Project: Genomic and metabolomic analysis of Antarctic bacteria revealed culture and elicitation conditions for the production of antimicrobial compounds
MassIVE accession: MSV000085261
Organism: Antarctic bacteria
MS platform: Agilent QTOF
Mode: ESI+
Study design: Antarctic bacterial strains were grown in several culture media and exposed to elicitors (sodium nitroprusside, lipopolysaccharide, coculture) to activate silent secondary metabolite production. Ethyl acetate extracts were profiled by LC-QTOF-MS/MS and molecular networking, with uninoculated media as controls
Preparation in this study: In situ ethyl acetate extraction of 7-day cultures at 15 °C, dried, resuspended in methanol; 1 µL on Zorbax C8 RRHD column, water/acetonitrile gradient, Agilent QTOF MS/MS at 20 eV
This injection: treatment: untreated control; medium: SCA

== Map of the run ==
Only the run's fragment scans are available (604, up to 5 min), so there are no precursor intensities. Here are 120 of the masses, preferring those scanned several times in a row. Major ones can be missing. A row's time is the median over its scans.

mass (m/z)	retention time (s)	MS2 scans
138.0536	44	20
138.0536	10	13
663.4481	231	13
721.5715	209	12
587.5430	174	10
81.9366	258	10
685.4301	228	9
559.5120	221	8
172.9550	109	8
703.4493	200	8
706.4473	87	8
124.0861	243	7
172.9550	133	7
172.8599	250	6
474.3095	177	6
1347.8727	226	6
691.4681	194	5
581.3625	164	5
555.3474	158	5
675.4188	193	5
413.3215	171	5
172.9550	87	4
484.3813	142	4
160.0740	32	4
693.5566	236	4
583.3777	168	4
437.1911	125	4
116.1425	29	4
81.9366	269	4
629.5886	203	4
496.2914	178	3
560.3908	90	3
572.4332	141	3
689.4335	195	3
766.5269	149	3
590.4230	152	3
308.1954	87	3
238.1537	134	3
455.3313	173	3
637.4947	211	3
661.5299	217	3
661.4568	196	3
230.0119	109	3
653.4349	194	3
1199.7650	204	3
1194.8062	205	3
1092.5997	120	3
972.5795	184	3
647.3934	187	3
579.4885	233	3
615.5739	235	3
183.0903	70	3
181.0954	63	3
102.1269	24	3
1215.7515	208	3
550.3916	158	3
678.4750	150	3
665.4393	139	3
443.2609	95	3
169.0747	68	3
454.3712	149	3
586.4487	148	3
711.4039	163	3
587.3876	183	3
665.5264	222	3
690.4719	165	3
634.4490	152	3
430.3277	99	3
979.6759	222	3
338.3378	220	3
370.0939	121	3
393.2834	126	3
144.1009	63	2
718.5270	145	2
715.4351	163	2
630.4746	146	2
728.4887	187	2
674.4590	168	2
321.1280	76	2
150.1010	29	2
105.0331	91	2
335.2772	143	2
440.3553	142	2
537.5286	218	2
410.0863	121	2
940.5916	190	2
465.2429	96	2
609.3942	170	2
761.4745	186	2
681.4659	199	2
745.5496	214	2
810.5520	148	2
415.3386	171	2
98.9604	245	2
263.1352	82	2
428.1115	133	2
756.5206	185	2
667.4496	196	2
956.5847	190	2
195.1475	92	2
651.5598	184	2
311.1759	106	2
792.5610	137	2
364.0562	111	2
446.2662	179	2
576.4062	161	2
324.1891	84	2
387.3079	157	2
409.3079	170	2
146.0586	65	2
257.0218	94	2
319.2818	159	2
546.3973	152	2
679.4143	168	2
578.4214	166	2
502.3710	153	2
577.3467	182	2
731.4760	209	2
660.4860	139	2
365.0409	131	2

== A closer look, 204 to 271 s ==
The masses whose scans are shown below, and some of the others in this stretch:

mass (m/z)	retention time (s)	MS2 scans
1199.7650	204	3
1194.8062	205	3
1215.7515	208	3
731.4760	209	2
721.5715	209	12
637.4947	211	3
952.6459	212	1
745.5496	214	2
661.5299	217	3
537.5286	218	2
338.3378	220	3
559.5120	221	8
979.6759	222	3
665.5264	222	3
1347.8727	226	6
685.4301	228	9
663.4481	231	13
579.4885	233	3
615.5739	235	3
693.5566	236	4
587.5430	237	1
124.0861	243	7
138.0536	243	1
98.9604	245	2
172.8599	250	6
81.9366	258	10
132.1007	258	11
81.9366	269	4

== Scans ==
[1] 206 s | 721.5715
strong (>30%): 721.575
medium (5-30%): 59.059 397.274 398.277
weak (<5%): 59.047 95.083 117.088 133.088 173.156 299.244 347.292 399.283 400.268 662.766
Small ions: 59.059 C2H7N2+. No confident formula. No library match.

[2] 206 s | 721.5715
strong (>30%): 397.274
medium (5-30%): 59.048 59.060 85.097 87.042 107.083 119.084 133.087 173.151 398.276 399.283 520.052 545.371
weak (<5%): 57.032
Small ions: 59.060 C2H7N2+, 59.048 C3H7O+. No confident formula. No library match.

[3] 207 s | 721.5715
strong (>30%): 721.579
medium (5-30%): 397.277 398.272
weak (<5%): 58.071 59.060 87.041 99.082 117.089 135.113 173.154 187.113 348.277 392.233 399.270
Small ions: 59.060 C2H7N2+. No confident formula. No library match.

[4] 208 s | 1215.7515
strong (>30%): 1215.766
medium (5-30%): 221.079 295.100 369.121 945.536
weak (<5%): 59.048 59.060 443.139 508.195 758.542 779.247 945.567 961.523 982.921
Small ions: 59.060 C2H7N2+, 59.048 C3H7O+. No confident formula. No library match.

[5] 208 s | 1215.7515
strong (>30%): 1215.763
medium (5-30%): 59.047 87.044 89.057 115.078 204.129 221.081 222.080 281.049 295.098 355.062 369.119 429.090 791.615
Small ions: 87.044 C4H7O2+, 59.047 C3H7O+. No confident formula. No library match.

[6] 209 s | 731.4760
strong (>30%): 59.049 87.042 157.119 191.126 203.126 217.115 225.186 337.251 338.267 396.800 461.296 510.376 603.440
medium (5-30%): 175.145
Small ions: 87.042 C4H7O2+, 59.049 C3H7O+. No confident formula. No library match.

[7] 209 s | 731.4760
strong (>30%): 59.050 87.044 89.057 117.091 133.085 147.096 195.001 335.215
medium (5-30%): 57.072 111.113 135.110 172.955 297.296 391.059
Tentative composition C42H67O10+. The call may need more than this one scan. Much of the strong signal is not assigned to this ion.

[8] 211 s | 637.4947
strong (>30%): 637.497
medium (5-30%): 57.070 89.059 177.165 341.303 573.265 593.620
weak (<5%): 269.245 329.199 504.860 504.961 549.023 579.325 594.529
Small ions: 89.059 C4H9O2+, 57.070 C4H9+. Possible markers: 89.059 (polyethylene glycol unit). No confident formula. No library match.

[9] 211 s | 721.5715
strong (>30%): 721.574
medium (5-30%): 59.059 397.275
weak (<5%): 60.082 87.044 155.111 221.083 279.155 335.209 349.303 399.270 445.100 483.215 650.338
Small ions: 87.044 C4H7O2+, 59.059 C2H7N2+. No confident formula. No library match.

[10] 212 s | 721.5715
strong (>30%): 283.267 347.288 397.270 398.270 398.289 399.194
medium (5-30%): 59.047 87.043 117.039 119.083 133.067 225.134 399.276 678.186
Small ions: 87.043 C4H7O2+. No confident formula. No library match.

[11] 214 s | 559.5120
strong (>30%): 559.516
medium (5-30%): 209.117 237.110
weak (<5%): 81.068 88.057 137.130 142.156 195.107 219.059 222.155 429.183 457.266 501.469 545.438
Composition C34H68N2NaO2+; not identified further. Another ion of the same compound would help confirm this.

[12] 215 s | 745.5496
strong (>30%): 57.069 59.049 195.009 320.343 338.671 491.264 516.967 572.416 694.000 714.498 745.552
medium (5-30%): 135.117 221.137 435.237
Small ions: 135.117 C10H15+, 59.049 C3H7O+, 57.069 C4H9+. No confident formula. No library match.

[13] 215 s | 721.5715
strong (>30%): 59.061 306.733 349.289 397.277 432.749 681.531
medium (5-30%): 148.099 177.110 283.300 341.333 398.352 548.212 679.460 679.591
Small ions: 59.061 C2H7N2+. No confident formula. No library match.

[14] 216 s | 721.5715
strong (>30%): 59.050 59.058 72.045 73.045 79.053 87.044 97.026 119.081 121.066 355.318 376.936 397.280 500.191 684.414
Small ions: 87.044 C4H7O2+, 72.045 C3H6NO+, 59.050 C3H7O+. No confident formula. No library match.

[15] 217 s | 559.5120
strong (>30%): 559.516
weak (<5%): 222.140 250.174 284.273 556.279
Composition C34H68N2NaO2+; not identified further. Another ion of the same compound would help confirm this.

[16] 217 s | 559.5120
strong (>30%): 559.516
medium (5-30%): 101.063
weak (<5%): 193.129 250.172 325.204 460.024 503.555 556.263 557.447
Composition C34H68N2NaO2+; not identified further. Another ion of the same compound would help confirm this.

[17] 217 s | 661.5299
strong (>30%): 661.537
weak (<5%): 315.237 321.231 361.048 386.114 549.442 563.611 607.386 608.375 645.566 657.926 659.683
Tentative composition C39H74NaO6+. This scan alone may not settle the call.

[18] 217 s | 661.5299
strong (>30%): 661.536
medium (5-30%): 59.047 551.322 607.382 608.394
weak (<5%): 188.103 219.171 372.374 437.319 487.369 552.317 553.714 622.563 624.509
Tentative composition C39H74NaO6+. This scan alone may not settle the call.

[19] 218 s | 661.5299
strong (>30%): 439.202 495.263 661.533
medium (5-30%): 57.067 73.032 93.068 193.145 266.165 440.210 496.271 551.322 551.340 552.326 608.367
Tentative composition C39H74NaO6+. This scan alone may not settle the call. Much of the strong signal is not assigned to this ion.

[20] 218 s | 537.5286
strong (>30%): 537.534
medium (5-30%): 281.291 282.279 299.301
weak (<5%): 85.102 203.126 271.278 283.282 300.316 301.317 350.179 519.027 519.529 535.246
Composition C34H69N2O2+; not identified further. This scan alone may not settle the call.

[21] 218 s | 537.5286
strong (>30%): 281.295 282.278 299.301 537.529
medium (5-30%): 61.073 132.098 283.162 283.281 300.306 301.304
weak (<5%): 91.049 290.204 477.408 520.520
Composition C34H69N2O2+; not identified further. Class: Fatty Acyls. This scan alone may not settle the call.
Peak assignments:
  537.529: C34H69N2O2+ precursor
  282.278: C18H36NO+
  281.295: C18H37N2+

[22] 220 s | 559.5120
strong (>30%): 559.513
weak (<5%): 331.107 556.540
Composition C34H68N2NaO2+; not identified further. Another ion of the same compound would help confirm this.

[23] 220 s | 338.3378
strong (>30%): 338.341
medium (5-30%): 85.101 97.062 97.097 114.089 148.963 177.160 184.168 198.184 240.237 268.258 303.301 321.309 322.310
Composition C22H44NO+; not identified further. This scan alone may not settle the call.

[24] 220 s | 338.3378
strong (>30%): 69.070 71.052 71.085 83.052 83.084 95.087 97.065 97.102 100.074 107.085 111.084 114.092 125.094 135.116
Ion C22H44NO+, likely [M+H]+ of C22H43NO; structure open. This scan alone may not settle the call.
Peak assignments:
  135.116: C10H15+
  114.092: C6H12NO+
  107.085: C8H11+
  100.074: C5H10NO+
  97.102: C7H13+
  97.065: C6H9O+
  95.087: C7H11+
  83.084: C6H11+
  71.085: C5H11+
  69.070: C5H9+

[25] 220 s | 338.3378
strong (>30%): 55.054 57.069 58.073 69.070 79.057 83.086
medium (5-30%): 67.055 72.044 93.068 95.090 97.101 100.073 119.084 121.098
Ion C22H44NO+, likely [M+H]+ of C22H43NO; structure open.
Peak assignments:
  119.084: C9H11+
  97.101: C7H13+
  83.086: C6H11+
  72.044: C3H6NO+
  69.070: C5H9+
  67.055: C5H7+
  57.069: C4H9+
  55.054: C4H7+

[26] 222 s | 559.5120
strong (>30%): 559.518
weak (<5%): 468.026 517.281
Tentative composition C34H68N2NaO2+. Another ion of the same compound would help confirm this.

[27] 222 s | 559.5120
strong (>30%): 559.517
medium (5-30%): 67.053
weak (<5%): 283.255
Ion C34H68N2NaO2+, likely [M+Na]+ of C34H68N2O2; structure open. Another ion of the same compound would help confirm this.

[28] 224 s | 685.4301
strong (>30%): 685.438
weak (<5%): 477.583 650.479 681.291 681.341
Composition C42H63NaO4P+; not identified further. Another ion of the same compound would help confirm this.

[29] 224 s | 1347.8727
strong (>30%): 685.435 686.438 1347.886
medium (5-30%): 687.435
Composition C84H126NaO8P2+; not identified further. Another ion of the same compound would help confirm this. Much of the strong signal is not assigned to this ion.

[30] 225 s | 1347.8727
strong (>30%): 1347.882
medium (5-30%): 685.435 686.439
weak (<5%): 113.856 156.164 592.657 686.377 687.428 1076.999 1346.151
Composition C84H126NaO8P2+; not identified further. Another ion of the same compound would help confirm this.

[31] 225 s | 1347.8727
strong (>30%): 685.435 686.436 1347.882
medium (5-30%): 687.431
Composition C84H126NaO8P2+; not identified further. Another ion of the same compound would help confirm this. Much of the strong signal is not assigned to this ion.

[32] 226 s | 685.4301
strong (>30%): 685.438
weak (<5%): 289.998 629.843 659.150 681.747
Composition C42H63NaO4P+; not identified further. Another ion of the same compound would help confirm this.

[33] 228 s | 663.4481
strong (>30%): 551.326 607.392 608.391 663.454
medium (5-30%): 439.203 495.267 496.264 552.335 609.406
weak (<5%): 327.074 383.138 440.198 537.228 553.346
Neutral formula C42H63O4P ([M+H]+); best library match Tris(2,4-di-tert-butylphenyl)phosphate, SMILES CC(C)(C)c1ccc(OP(=O)(Oc2ccc(C(C)(C)C)cc2C(C)(C)C)Oc2ccc(C(C)(C)C)cc2C(C)(C)C)c(C(C)(C)C)c1. Class: Organic acids and derivatives > Organic phosphoric acids and derivatives.
Peak assignments:
  663.454: C42H64O4P+ precursor
  607.392: C38H56O4P+
  551.326: C34H48O4P+
  495.267: C30H40O4P+
  439.203: C26H32O4P+
  383.138: C22H24O4P+
  327.074: C18H16O4P+

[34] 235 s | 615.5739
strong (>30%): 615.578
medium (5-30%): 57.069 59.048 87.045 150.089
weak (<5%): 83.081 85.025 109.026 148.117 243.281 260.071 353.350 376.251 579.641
Small ions: 87.045 C4H7O2+, 59.048 C3H7O+, 57.069 C4H9+. No confident formula. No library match.

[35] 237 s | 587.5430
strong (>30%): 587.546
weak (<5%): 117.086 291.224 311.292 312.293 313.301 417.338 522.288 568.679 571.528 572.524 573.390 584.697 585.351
Composition C36H72N2NaO2+; not identified further. Another ion of the same compound would help confirm this.

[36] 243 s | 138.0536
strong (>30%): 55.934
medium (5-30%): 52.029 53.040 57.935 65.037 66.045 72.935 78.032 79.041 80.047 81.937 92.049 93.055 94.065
Composition C7H8NO2+; not identified further. This scan alone may not settle the call. Much of the strong signal is not assigned to this ion.

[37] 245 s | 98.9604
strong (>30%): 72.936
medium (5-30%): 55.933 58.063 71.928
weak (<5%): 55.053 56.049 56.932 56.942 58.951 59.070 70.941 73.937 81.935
Reads as inorganic or metal-containing ion.

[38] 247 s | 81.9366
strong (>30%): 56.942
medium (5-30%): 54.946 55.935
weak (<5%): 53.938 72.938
Reads as inorganic or metal-containing ion.

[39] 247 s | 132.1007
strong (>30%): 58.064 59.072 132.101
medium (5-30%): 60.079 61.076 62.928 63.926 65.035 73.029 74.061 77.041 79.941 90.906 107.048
Composition C6H14NO2+; not identified further. This scan alone may not settle the call.
Peak assignments:
  132.101: C6H14NO2+ precursor
  74.061: C3H8NO+
  73.029: C3H5O2+
  60.079: C3H10N+
  58.064: C3H8N+
Possible structures (probability):
  0.16 (2-hydroxy-3-oxopropyl)-trimethylazanium, C[N+](C)(C)CC(O)C=O as [M]+
  0.07 Beta-alanine betaine, C[N+](C)(C)CCC(=O)[O-] as [M+H]+
  0.77 something else

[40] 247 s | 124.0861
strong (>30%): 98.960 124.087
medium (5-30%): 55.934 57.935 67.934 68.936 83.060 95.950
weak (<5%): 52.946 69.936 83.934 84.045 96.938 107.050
Tentative composition C6H10N3+. This scan alone may not settle the call.

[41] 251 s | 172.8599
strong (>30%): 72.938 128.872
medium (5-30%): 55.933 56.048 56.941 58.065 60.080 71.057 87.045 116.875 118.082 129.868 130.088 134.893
Reads as inorganic or metal-containing ion.

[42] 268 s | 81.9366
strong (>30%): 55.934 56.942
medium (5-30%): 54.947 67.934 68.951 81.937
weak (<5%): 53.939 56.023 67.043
Reads as inorganic or metal-containing ion.

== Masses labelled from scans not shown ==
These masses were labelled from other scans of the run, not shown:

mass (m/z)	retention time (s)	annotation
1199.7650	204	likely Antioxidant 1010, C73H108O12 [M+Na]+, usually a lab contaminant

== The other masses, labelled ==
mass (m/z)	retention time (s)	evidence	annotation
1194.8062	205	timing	probably [M+NH4]+ of the molecule that gives 1199.7650 (likely Antioxidant 1010), usually a lab contaminant
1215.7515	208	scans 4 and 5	unassigned
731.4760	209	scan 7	tentatively C42H67O10+ (the spectrum may be mixed)
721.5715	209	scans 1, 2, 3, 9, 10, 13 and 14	unassigned
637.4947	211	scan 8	unassigned
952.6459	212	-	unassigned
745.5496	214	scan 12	unassigned
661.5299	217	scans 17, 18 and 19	tentatively C39H74NaO6+
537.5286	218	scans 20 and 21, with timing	probably [M+H]+ of the molecule that gives 559.5120 (C34H68N2O2)
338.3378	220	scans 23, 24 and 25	probably C22H43NO [M+H]+
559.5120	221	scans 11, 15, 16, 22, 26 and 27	probably C34H68N2O2 [M+Na]+
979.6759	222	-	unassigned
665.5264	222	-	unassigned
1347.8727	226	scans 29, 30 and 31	probably C84H126NaO8P2+ (the spectrum may be mixed)
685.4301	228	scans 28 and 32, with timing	probably [M+Na]+ of the molecule that gives 663.4481 (putatively Tris(2,4-di-tert-butylphenyl)phosphate), usually a lab contaminant
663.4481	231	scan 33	putatively Tris(2,4-di-tert-butylphenyl)phosphate, C42H63O4P [M+H]+, usually a lab contaminant
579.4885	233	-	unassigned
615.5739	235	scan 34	unassigned
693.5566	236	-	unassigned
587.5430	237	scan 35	probably C36H72N2NaO2+
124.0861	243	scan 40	tentatively C6H10N3+
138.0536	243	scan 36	probably C7H8NO2+ (the spectrum may be mixed)
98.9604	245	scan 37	probably an inorganic or metal-containing ion
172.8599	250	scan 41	probably an inorganic or metal-containing ion
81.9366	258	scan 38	probably an inorganic or metal-containing ion
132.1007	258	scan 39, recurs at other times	probably C6H14NO2+ (perhaps background, or a peak's tail)
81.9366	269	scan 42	probably an inorganic or metal-containing ion

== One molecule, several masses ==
- At 204 s, 2 masses probably come from one molecule, likely Antioxidant 1010 (C73H108O12), usually a lab contaminant: 1199.7650 [M+Na]+ and 1194.8062 [M+NH4]+.
- At 221 s, 2 masses probably come from one molecule, C34H68N2O2: 559.5120 [M+Na]+ and 537.5286 [M+H]+.
- At 231 s, 2 masses probably come from one molecule, putatively Tris(2,4-di-tert-butylphenyl)phosphate (C42H63O4P), usually a lab contaminant: 663.4481 [M+H]+ and 685.4301 [M+Na]+.